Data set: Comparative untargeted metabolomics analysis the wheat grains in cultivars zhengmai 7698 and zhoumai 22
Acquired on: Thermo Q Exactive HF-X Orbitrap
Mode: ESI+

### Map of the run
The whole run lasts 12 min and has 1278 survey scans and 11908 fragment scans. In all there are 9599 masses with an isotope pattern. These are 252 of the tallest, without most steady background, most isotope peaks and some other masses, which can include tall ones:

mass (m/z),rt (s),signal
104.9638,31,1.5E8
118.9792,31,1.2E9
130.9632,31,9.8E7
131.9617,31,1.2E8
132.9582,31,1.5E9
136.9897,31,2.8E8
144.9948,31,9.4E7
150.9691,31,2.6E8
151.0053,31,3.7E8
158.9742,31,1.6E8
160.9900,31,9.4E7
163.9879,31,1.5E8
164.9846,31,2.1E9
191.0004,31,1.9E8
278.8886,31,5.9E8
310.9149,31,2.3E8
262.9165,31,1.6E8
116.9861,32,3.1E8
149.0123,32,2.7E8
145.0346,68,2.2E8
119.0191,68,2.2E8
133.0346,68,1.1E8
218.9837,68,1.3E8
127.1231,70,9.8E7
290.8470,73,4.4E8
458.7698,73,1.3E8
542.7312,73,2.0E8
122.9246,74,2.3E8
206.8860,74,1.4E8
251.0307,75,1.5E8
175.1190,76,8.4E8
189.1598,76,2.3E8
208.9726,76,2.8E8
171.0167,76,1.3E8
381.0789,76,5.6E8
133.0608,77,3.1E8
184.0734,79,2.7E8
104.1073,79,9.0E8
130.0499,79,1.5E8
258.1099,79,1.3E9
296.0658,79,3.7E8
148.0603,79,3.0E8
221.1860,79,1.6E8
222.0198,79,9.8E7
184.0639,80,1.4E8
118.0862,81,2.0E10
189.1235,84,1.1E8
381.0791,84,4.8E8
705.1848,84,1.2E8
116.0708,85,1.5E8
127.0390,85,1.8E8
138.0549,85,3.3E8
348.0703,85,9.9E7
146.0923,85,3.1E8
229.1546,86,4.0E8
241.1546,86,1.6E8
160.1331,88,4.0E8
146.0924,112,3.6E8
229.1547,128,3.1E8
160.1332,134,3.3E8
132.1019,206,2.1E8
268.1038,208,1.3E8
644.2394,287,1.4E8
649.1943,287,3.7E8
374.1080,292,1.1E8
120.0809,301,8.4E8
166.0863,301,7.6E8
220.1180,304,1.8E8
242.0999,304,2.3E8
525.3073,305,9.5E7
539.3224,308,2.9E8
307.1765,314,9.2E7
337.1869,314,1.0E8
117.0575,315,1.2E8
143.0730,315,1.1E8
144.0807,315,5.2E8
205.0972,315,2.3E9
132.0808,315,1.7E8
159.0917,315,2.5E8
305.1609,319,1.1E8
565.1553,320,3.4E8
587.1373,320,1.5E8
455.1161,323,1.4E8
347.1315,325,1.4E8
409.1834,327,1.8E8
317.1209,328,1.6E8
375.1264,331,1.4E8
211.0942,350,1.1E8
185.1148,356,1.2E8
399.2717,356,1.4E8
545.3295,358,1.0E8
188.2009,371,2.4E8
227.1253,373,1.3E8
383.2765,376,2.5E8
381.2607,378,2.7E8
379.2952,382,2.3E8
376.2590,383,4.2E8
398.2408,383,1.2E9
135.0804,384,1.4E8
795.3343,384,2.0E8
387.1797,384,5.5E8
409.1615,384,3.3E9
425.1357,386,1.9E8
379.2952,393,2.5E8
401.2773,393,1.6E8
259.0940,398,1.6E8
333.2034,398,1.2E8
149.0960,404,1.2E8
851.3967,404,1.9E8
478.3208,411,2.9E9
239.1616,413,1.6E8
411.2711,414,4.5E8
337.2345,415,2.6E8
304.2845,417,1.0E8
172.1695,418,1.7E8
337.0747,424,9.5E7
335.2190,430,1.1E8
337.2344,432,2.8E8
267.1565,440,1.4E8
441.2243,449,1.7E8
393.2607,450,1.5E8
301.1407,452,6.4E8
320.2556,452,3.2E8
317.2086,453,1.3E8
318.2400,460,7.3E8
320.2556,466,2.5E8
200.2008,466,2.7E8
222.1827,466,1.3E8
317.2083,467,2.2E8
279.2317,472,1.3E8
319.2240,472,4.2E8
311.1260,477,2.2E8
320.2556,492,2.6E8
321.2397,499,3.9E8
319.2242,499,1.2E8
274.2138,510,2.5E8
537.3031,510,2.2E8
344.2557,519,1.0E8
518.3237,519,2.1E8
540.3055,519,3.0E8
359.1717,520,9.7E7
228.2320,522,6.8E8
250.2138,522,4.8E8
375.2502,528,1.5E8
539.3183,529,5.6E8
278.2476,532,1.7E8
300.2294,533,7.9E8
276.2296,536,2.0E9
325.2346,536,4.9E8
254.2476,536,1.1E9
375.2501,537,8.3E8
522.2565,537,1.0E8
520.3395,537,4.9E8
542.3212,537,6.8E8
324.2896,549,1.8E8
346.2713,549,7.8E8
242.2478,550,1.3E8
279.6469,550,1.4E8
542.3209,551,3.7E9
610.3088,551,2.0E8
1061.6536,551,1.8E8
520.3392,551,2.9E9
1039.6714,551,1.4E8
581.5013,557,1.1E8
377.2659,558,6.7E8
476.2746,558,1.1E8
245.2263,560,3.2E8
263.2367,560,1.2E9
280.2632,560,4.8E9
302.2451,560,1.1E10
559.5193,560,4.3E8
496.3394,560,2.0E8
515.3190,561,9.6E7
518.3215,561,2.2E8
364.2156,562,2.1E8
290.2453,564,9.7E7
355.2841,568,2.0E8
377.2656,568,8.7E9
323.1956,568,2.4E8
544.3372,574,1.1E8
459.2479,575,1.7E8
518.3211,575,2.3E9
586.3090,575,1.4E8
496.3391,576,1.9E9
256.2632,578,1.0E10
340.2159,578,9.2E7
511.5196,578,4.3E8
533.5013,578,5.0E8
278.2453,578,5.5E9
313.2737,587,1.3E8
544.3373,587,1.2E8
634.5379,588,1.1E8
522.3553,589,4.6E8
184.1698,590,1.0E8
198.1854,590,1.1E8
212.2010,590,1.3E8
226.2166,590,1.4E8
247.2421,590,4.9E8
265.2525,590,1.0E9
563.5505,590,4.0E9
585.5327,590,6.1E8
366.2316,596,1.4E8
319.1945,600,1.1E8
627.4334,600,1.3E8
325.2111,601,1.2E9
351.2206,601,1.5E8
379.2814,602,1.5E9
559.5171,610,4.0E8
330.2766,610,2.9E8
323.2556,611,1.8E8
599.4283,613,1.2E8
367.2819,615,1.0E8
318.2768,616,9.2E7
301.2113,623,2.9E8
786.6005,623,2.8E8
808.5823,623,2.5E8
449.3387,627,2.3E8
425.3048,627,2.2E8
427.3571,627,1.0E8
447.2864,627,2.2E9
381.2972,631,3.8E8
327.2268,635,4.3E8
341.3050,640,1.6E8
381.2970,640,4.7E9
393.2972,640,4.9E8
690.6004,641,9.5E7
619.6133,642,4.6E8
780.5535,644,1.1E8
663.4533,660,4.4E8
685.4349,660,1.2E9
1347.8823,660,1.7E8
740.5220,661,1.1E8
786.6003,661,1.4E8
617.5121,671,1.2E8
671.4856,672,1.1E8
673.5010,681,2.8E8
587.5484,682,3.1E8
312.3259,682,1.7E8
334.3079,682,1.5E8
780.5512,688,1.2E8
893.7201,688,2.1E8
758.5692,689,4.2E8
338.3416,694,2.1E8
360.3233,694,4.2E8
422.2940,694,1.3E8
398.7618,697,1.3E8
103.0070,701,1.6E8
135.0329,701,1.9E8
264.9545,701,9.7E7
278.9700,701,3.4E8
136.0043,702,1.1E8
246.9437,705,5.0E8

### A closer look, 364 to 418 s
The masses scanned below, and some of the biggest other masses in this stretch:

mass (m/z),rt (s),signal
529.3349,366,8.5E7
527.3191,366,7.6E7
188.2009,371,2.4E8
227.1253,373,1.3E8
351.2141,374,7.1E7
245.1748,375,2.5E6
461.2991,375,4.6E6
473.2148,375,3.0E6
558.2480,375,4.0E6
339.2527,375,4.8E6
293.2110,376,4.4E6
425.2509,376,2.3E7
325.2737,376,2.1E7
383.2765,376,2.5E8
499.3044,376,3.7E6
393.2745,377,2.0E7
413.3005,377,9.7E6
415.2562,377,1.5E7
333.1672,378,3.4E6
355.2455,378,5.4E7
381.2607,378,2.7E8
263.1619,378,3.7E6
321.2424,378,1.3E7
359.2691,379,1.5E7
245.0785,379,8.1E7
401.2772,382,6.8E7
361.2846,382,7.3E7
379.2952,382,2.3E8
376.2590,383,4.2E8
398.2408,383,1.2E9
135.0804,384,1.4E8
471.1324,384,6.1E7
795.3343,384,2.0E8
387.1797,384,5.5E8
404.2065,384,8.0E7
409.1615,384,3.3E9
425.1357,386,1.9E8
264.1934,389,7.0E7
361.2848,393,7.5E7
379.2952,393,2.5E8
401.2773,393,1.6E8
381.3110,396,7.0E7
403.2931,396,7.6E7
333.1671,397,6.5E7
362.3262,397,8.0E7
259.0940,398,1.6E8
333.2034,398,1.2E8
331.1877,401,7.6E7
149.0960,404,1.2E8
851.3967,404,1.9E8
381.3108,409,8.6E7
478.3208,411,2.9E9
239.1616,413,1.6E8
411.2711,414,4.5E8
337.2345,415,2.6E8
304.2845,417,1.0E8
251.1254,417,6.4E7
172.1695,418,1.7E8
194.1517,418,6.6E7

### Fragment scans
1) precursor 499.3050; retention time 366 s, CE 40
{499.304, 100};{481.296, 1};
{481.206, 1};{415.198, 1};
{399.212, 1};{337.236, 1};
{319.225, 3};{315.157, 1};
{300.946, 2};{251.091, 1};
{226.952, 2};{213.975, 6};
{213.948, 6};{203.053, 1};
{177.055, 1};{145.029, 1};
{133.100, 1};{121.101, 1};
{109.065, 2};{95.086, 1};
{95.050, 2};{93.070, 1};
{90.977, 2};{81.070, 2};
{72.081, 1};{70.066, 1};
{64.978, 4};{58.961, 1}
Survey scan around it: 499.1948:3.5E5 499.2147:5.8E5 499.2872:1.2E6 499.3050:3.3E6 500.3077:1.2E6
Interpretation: Losses from the precursor: H2O to 481.296. Small ions: 121.101 C9H13+, 109.065 C7H9O+, 95.086 C7H11+, 95.050 C6H7O+, 93.070 C7H9+, 81.070 C6H9+, 72.081 C4H10N+, 70.066 C4H8N+. Often a marker: 70.066 (proline immonium); isomers are possible. No confident formula. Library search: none.

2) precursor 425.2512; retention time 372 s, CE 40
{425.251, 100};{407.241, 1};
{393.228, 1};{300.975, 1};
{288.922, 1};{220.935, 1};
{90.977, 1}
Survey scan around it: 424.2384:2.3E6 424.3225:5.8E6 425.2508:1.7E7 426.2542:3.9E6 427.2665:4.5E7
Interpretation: Likely formula C21H38O7 ([M+Na]+, ion C21H38NaO7+).

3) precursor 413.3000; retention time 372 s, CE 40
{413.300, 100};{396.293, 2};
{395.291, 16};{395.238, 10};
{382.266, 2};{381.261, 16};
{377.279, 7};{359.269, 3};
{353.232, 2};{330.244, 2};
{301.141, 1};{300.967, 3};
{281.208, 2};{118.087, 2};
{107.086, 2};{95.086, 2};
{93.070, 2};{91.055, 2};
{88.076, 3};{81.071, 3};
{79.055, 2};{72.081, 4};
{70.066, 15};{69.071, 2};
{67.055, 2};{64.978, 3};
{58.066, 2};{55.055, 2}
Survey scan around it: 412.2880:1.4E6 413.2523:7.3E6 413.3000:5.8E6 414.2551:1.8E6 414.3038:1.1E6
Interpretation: Likely formula C22H40N2O5 ([M+H]+, ion C22H41N2O5+). A better scan would help confirm this. The spectrum may be mixed.
Peak formulas, by exact mass:
- 55.055: C4H7+
- 58.066: C3H8N+
- 67.055: C5H7+
- 69.071: C5H9+
- 70.066: C4H8N+
- 72.081: C4H10N+
- 79.055: C6H7+
- 81.071: C6H9+
- 88.076: C4H10NO+
- 91.055: C7H7+
- 93.070: C7H9+
- 95.086: C7H11+
- 107.086: C8H11+
- 118.087: C5H12NO2+
- 281.208: C12H29N2O5+
- 330.244: C21H32NO2+
- 395.291: C22H39N2O4+ loss of H2O
- 413.300: C22H41N2O5+ precursor

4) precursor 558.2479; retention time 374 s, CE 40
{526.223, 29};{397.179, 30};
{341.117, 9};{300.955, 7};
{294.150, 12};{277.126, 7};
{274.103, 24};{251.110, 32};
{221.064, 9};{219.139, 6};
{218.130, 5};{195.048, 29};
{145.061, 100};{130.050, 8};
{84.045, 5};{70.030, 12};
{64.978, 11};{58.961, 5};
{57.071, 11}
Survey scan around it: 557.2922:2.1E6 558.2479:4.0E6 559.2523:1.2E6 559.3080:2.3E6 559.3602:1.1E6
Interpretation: C26H33FN7O6+ fits the precursor's mass; [M+H]+ of C26H32FN7O6. Structure not assigned.
Peak formulas, by exact mass:
- 57.071: C4H9+
- 70.030: C3H4NO+
- 84.045: C4H6NO+
- 130.050: C5H8NO3+
- 145.061: C5H9N2O3+
- 219.139: C14H19O2+
- 251.110: C6H15N6O5+
- 274.103: C19H13FN+
- 277.126: C8H17N6O5+
- 526.223: C25H29FN7O5+ loss of CH4O

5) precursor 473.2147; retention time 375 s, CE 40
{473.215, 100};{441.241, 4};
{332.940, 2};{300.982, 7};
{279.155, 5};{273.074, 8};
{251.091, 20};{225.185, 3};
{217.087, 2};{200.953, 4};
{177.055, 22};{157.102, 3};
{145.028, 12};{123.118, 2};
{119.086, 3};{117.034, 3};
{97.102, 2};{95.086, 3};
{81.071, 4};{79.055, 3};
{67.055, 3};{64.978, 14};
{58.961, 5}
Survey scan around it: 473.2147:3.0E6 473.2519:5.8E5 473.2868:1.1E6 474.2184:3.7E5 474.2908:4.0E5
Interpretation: Small ions: 157.102 C12H13+, 123.118 C9H15+, 119.086 C9H11+, 97.102 C7H13+, 95.086 C7H11+, 81.071 C6H9+, 79.055 C6H7+, 67.055 C5H7+. No confident formula. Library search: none.

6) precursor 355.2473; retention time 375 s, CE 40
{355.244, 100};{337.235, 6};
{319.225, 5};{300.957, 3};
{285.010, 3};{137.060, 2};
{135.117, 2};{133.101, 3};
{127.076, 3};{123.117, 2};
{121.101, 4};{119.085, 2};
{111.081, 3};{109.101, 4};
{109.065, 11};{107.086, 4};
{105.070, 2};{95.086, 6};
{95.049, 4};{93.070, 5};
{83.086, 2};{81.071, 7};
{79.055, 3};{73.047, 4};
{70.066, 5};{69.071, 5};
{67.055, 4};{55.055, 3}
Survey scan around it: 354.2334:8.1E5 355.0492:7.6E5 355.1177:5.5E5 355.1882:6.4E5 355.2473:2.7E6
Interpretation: Small ions: 137.060 C8H9O2+, 127.076 C7H11O2+, 123.117 C9H15+, 121.101 C9H13+, 119.085 C9H11+, 111.081 C7H11O+, 109.101 C8H13+, 109.065 C7H9O+, 107.086 C8H11+, 105.070 C8H9+, 95.086 C7H11+, 95.049 C6H7O+, 93.070 C7H9+, 83.086 C6H11+, 81.071 C6H9+, 79.055 C6H7+, 70.066 C4H8N+, 69.071 C5H9+, 67.055 C5H7+, 55.055 C4H7+. Often a marker: 70.066 (proline immonium); isomers are possible. No confident formula. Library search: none. The spectrum may be mixed.

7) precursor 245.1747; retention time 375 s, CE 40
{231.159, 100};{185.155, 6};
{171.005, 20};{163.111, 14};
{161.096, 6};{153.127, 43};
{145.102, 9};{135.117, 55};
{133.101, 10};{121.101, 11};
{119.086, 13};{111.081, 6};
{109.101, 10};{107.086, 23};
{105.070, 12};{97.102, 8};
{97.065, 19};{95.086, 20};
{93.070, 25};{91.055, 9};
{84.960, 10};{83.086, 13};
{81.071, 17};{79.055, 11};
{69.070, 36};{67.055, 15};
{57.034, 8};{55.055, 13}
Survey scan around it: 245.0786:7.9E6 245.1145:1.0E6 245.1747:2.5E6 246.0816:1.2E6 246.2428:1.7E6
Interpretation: Likely formula C13H24O4 ([M+H]+, ion C13H25O4+). Class: Fatty Acyls.
Peak formulas, by exact mass:
- 55.055: C4H7+
- 57.034: C3H5O+
- 67.055: C5H7+
- 69.070: C5H9+
- 79.055: C6H7+
- 81.071: C6H9+
- 83.086: C6H11+
- 91.055: C7H7+
- 93.070: C7H9+
- 95.086: C7H11+
- 97.065: C6H9O+
- 97.102: C7H13+
- 105.070: C8H9+
- 107.086: C8H11+
- 109.101: C8H13+
- 111.081: C7H11O+
- 119.086: C9H11+
- 121.101: C9H13+
- 133.101: C10H13+
- 135.117: C10H15+
- 145.102: C11H13+
- 153.127: C10H17O+ loss of C3H8O3
- 161.096: C11H13O+
- 163.111: C11H15O+
- 185.155: C11H21O2+ loss of C2H4O2
- 231.159: C12H23O4+ loss of CH2
Candidates for C13H24O4 [M+H]+, with the chance of each:
- Dimethyl undecanedioate, COC(=O)CCCCCCCCCC(=O)OC 0.14
- 12-methoxy-12-oxododecanoic acid, COC(=O)CCCCCCCCCCC(=O)O 0.04
- something else 0.82

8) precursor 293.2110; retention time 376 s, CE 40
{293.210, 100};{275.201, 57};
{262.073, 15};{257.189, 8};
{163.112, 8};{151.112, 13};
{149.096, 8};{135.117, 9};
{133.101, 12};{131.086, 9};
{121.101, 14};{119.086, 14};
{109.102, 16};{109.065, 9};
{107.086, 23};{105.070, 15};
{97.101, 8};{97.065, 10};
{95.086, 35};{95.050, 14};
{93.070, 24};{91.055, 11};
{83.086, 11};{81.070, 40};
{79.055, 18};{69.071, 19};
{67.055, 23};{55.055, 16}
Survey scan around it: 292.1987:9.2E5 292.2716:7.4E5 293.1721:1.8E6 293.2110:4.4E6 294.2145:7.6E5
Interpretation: Composition C18H29O3+; not identified further. Class: Fatty Acyls.
Peak formulas, by exact mass:
- 55.055: C4H7+
- 67.055: C5H7+
- 69.071: C5H9+
- 79.055: C6H7+
- 81.070: C6H9+
- 83.086: C6H11+
- 91.055: C7H7+
- 93.070: C7H9+
- 95.050: C6H7O+
- 95.086: C7H11+
- 97.065: C6H9O+
- 97.101: C7H13+
- 105.070: C8H9+
- 107.086: C8H11+
- 109.065: C7H9O+
- 109.102: C8H13+
- 119.086: C9H11+
- 121.101: C9H13+
- 131.086: C10H11+
- 133.101: C10H13+
- 135.117: C10H15+
- 149.096: C10H13O+
- 151.112: C10H15O+
- 163.112: C11H15O+
- 275.201: C18H27O2+ loss of H2O
- 293.210: C18H29O3+ precursor

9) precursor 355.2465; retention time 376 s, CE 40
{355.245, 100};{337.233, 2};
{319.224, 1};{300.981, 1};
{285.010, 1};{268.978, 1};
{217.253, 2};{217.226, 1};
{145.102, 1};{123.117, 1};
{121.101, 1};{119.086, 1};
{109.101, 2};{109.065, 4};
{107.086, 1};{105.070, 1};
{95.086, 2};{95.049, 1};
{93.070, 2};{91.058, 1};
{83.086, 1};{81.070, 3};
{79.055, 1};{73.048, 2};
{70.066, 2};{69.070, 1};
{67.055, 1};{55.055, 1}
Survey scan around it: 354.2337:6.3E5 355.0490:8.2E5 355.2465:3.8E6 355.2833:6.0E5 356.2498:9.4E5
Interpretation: Small ions: 145.102 C11H13+, 123.117 C9H15+, 121.101 C9H13+, 119.086 C9H11+, 109.101 C8H13+, 109.065 C7H9O+, 107.086 C8H11+, 105.070 C8H9+, 95.086 C7H11+, 95.049 C6H7O+, 93.070 C7H9+, 83.086 C6H11+, 81.070 C6H9+, 79.055 C6H7+, 70.066 C4H8N+, 69.070 C5H9+, 55.055 C4H7+. Often a marker: 70.066 (proline immonium); isomers are possible. No confident formula. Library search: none.

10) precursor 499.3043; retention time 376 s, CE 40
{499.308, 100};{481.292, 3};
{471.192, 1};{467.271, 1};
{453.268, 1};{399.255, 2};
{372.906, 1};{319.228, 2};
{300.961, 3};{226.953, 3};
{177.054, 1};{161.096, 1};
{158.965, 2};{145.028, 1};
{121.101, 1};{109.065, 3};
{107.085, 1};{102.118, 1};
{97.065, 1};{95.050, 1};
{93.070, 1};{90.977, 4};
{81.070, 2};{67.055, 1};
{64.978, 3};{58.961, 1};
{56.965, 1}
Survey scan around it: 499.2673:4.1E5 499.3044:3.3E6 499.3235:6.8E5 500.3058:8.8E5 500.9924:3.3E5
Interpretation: Small ions: 121.101 C9H13+, 109.065 C7H9O+, 95.050 C6H7O+, 93.070 C7H9+, 81.070 C6H9+, 67.055 C5H7+. No confident formula. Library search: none.

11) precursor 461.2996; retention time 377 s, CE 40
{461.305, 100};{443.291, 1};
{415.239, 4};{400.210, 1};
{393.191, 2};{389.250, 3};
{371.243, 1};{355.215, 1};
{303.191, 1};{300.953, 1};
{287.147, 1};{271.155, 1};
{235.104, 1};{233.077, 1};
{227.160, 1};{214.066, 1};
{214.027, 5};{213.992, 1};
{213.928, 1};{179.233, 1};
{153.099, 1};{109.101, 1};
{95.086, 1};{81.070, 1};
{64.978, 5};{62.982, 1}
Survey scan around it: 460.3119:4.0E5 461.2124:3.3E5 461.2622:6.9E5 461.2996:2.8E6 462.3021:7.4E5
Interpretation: Losses from the precursor: H2O to 443.291. Small ions: 109.101 C8H13+, 95.086 C7H11+, 81.070 C6H9+. No confident formula. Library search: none.

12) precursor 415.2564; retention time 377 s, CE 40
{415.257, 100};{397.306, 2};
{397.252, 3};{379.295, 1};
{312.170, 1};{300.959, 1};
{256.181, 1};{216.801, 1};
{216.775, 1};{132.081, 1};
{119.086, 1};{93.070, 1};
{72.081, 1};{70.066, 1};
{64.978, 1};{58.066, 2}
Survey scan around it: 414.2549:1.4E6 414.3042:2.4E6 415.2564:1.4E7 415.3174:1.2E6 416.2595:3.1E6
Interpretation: Composition C22H36N2NaO4+; not identified further. Another ion of the same compound would help confirm this.

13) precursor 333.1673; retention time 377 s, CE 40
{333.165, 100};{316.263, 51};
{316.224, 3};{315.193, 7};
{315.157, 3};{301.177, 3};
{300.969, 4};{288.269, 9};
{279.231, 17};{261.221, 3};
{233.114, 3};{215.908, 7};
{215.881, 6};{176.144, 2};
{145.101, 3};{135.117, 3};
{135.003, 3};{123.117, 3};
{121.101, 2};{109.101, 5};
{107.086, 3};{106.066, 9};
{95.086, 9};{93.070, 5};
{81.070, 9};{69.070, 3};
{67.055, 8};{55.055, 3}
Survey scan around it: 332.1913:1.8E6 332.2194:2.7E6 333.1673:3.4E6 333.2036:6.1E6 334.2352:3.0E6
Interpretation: Likely formula C17H26O5 ([M+Na]+, ion C17H26NaO5+). The spectrum may be mixed.

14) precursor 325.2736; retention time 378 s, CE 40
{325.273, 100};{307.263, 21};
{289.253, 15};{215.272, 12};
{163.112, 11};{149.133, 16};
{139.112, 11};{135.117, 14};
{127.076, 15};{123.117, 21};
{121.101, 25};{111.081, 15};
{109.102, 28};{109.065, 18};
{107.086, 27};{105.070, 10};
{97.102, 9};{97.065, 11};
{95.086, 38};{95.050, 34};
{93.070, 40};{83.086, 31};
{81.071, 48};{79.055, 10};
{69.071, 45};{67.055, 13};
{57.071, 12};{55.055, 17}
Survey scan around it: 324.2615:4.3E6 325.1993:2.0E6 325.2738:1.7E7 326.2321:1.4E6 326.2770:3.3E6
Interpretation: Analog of FA 20:3;O2; mass difference -13.9793, +H2 -O. Formula C20H36O3, [M+H]+. Suggests a carbonyl reduced to CH2. The formula is firmer than the structure.
Peak formulas, by exact mass:
- 55.055: C4H7+
- 57.071: C4H9+
- 67.055: C5H7+
- 69.071: C5H9+
- 79.055: C6H7+
- 81.071: C6H9+
- 83.086: C6H11+
- 93.070: C7H9+
- 95.050: C6H7O+
- 95.086: C7H11+
- 97.065: C6H9O+
- 97.102: C7H13+
- 105.070: C8H9+
- 107.086: C8H11+
- 109.065: C7H9O+
- 109.102: C8H13+
- 111.081: C7H11O+
- 121.101: C9H13+
- 123.117: C9H15+
- 135.117: C10H15+
- 139.112: C9H15O+
- 149.133: C11H17+
- 289.253: C20H33O+ loss of 2 H2O
- 325.273: C20H37O3+ precursor

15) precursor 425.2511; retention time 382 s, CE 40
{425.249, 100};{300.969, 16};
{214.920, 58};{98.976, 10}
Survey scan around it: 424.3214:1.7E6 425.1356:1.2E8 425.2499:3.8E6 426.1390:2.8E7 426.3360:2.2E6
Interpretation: Ion formula probably C21H38NaO7+. A better scan would help confirm this. The spectrum may be mixed.

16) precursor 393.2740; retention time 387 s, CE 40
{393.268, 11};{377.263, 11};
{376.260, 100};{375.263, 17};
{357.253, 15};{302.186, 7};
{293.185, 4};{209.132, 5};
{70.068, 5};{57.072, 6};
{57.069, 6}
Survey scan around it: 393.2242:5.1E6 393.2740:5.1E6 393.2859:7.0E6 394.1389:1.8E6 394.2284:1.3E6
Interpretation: Ion formula probably C22H37N2O4+. A better scan would help confirm this. The spectrum may be mixed.

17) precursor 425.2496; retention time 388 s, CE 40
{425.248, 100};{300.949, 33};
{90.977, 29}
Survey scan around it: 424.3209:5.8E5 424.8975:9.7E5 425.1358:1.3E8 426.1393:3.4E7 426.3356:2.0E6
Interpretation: Ion formula probably C21H38NaO7+. A better scan would help confirm this. The spectrum may be mixed.

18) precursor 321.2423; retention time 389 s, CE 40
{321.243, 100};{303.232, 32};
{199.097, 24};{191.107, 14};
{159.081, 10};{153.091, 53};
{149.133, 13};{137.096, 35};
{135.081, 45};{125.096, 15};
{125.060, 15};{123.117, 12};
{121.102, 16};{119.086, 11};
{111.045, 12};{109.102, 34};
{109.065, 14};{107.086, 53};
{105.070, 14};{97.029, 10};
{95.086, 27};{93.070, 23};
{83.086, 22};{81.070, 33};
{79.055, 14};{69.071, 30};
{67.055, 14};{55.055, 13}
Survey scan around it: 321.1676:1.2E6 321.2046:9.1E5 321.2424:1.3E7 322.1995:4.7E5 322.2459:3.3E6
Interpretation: Composition C20H33O3+; not identified further.
Peak formulas, by exact mass:
- 55.055: C4H7+
- 67.055: C5H7+
- 69.071: C5H9+
- 79.055: C6H7+
- 81.070: C6H9+
- 83.086: C6H11+
- 93.070: C7H9+
- 95.086: C7H11+
- 97.029: C5H5O2+
- 105.070: C8H9+
- 107.086: C8H11+
- 109.065: C7H9O+
- 109.102: C8H13+
- 111.045: C6H7O2+
- 119.086: C9H11+
- 121.102: C9H13+
- 123.117: C9H15+
- 125.060: C7H9O2+
- 125.096: C8H13O+
- 135.081: C9H11O+
- 137.096: C9H13O+
- 149.133: C11H17+
- 153.091: C9H13O2+
- 159.081: C11H11O+
- 191.107: C12H15O2+
- 321.243: C20H33O3+ precursor

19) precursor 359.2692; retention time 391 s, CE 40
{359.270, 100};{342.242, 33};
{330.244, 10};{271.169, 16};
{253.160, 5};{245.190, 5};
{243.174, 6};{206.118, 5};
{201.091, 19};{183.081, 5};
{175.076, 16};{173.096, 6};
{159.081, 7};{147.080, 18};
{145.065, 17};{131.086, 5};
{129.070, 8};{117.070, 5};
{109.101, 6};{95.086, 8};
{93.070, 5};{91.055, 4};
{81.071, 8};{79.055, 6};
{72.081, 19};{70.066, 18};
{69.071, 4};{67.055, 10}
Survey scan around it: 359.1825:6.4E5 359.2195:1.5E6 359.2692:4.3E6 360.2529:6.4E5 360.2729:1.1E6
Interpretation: Ion formula probably C22H35N2O2+.
Peak formulas, by exact mass:
- 67.055: C5H7+
- 69.071: C5H9+
- 70.066: C4H8N+
- 72.081: C4H10N+
- 79.055: C6H7+
- 81.071: C6H9+
- 91.055: C7H7+
- 93.070: C7H9+
- 95.086: C7H11+
- 109.101: C8H13+
- 117.070: C9H9+
- 129.070: C10H9+
- 131.086: C10H11+
- 145.065: C10H9O+
- 147.080: C10H11O+
- 159.081: C11H11O+
- 173.096: C12H13O+
- 175.076: C11H11O2+
- 183.081: C13H11O+
- 201.091: C13H13O2+
- 206.118: C12H16NO2+
- 243.174: C17H23O+
- 245.190: C17H25O+
- 271.169: C18H23O2+ loss of C4H12N2
- 330.244: C21H32NO2+ loss of CH3N
- 359.270: C22H35N2O2+ precursor

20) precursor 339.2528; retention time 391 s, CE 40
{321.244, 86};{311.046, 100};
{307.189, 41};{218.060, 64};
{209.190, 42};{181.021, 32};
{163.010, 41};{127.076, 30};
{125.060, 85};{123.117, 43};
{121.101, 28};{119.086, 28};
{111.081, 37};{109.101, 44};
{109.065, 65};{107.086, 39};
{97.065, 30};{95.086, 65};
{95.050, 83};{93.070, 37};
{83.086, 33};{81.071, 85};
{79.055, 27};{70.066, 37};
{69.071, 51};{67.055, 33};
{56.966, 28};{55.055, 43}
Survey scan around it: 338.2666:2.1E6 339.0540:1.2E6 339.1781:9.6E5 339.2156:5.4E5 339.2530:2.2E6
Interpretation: Losses from the precursor: H2O to 321.244. Small ions: 127.076 C7H11O2+, 125.060 C7H9O2+, 123.117 C9H15+, 121.101 C9H13+, 119.086 C9H11+, 111.081 C7H11O+, 109.101 C8H13+, 109.065 C7H9O+, 107.086 C8H11+, 97.065 C6H9O+, 95.086 C7H11+, 95.050 C6H7O+, 93.070 C7H9+, 83.086 C6H11+, 81.071 C6H9+, 79.055 C6H7+, 70.066 C4H8N+, 69.071 C5H9+. Often a marker: 70.066 (proline immonium); isomers are possible. No confident formula. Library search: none. The spectrum may be mixed.

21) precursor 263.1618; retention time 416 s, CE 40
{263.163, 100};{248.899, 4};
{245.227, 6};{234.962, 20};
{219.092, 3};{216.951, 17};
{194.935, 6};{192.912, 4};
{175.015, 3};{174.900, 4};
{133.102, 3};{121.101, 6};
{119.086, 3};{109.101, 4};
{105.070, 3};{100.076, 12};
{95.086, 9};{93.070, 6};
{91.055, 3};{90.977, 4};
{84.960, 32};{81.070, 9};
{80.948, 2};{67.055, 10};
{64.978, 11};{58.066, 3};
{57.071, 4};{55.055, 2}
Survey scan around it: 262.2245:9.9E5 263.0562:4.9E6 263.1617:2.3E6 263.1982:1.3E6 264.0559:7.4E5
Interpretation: Ion formula probably C14H24NaO3+. The call may need more than this one scan. The spectrum may be mixed.

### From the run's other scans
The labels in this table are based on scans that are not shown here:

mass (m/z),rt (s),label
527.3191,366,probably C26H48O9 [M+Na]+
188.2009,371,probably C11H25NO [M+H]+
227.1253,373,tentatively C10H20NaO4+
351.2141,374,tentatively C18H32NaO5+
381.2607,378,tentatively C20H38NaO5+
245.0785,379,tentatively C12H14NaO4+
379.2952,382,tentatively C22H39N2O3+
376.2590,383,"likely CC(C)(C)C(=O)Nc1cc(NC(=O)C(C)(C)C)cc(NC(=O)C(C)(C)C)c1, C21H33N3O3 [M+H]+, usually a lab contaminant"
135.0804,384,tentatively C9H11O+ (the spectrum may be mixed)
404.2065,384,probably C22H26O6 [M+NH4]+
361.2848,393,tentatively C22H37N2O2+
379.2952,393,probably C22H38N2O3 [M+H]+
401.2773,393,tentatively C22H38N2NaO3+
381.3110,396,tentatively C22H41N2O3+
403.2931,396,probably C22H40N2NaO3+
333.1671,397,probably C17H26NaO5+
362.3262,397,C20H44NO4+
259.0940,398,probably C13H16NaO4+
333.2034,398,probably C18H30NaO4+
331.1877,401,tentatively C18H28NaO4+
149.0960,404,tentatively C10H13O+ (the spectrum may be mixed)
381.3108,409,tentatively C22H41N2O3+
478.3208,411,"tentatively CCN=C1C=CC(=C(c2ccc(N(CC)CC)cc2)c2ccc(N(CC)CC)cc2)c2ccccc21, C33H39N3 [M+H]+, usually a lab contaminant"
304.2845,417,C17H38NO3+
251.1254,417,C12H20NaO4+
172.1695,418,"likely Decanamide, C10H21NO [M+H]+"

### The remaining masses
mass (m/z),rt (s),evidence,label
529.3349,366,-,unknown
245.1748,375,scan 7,probably C13H24O4 [M+H]+
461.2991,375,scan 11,unknown
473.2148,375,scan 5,unknown
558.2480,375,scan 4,probably C26H32FN7O6 [M+H]+
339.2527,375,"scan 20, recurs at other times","unknown (perhaps background, or a peak's tail)"
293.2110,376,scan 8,C18H29O3+
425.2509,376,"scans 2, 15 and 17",probably C21H38O7 [M+Na]+
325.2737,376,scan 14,probably C20H36O3 [M+H]+
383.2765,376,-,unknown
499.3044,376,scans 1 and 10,unknown
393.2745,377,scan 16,tentatively C22H37N2O4+ (the spectrum may be mixed)
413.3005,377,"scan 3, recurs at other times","probably C22H40N2O5 [M+H]+ (the spectrum may be mixed) (perhaps background, or a peak's tail)"
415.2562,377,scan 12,probably C22H36N2NaO4+
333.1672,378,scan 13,probably C17H26O5 [M+Na]+ (the spectrum may be mixed)
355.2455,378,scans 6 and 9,unknown
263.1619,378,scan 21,tentatively C14H24NaO3+ (the spectrum may be mixed)
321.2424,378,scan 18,C20H33O3+
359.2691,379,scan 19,tentatively C22H35N2O2+
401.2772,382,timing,probably [M+Na]+ of the molecule that gives 379.2952 (tentatively C22H38N2O3)
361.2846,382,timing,probably [M+H-H2O]+ of the molecule that gives 379.2952 (tentatively C22H38N2O3)
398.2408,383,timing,"probably [M+Na]+ of the molecule that gives 376.2590 (C21H33N3O3), usually a lab contaminant"
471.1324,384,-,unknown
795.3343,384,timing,probably [2M+Na]+ of the molecule that gives 404.2065 (C22H26O6)
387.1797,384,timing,probably [M+H]+ of the molecule that gives 404.2065 (C22H26O6)
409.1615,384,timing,probably [M+Na]+ of the molecule that gives 404.2065 (C22H26O6)
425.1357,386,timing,probably [M+K]+ of the molecule that gives 404.2065 (C22H26O6)
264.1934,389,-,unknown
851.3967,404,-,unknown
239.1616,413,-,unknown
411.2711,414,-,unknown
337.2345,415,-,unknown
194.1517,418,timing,probably [M+Na]+ of the molecule that gives 172.1695 (likely Decanamide)

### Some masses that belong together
- At 382 s, 3 masses probably come from one molecule, C22H38N2O3: 379.2952 [M+H]+, 401.2772 [M+Na]+ and 361.2846 [M+H-H2O]+.
- At 383 s, 2 masses probably come from one molecule, likely CC(C)(C)C(=O)Nc1cc(NC(=O)C(C)(C)C)cc(NC(=O)C(C)(C)C)c1 (C21H33N3O3), usually a lab contaminant: 376.2590 [M+H]+ and 398.2408 [M+Na]+.
- At 384 s, 5 masses probably come from one molecule, C22H26O6: 404.2065 [M+NH4]+, 387.1797 [M+H]+, 409.1615 [M+Na]+, 425.1357 [M+K]+ and 795.3343 [2M+Na]+.
- At 418 s, 2 masses probably come from one molecule, likely Decanamide (C10H21NO): 172.1695 [M+H]+ and 194.1517 [M+Na]+.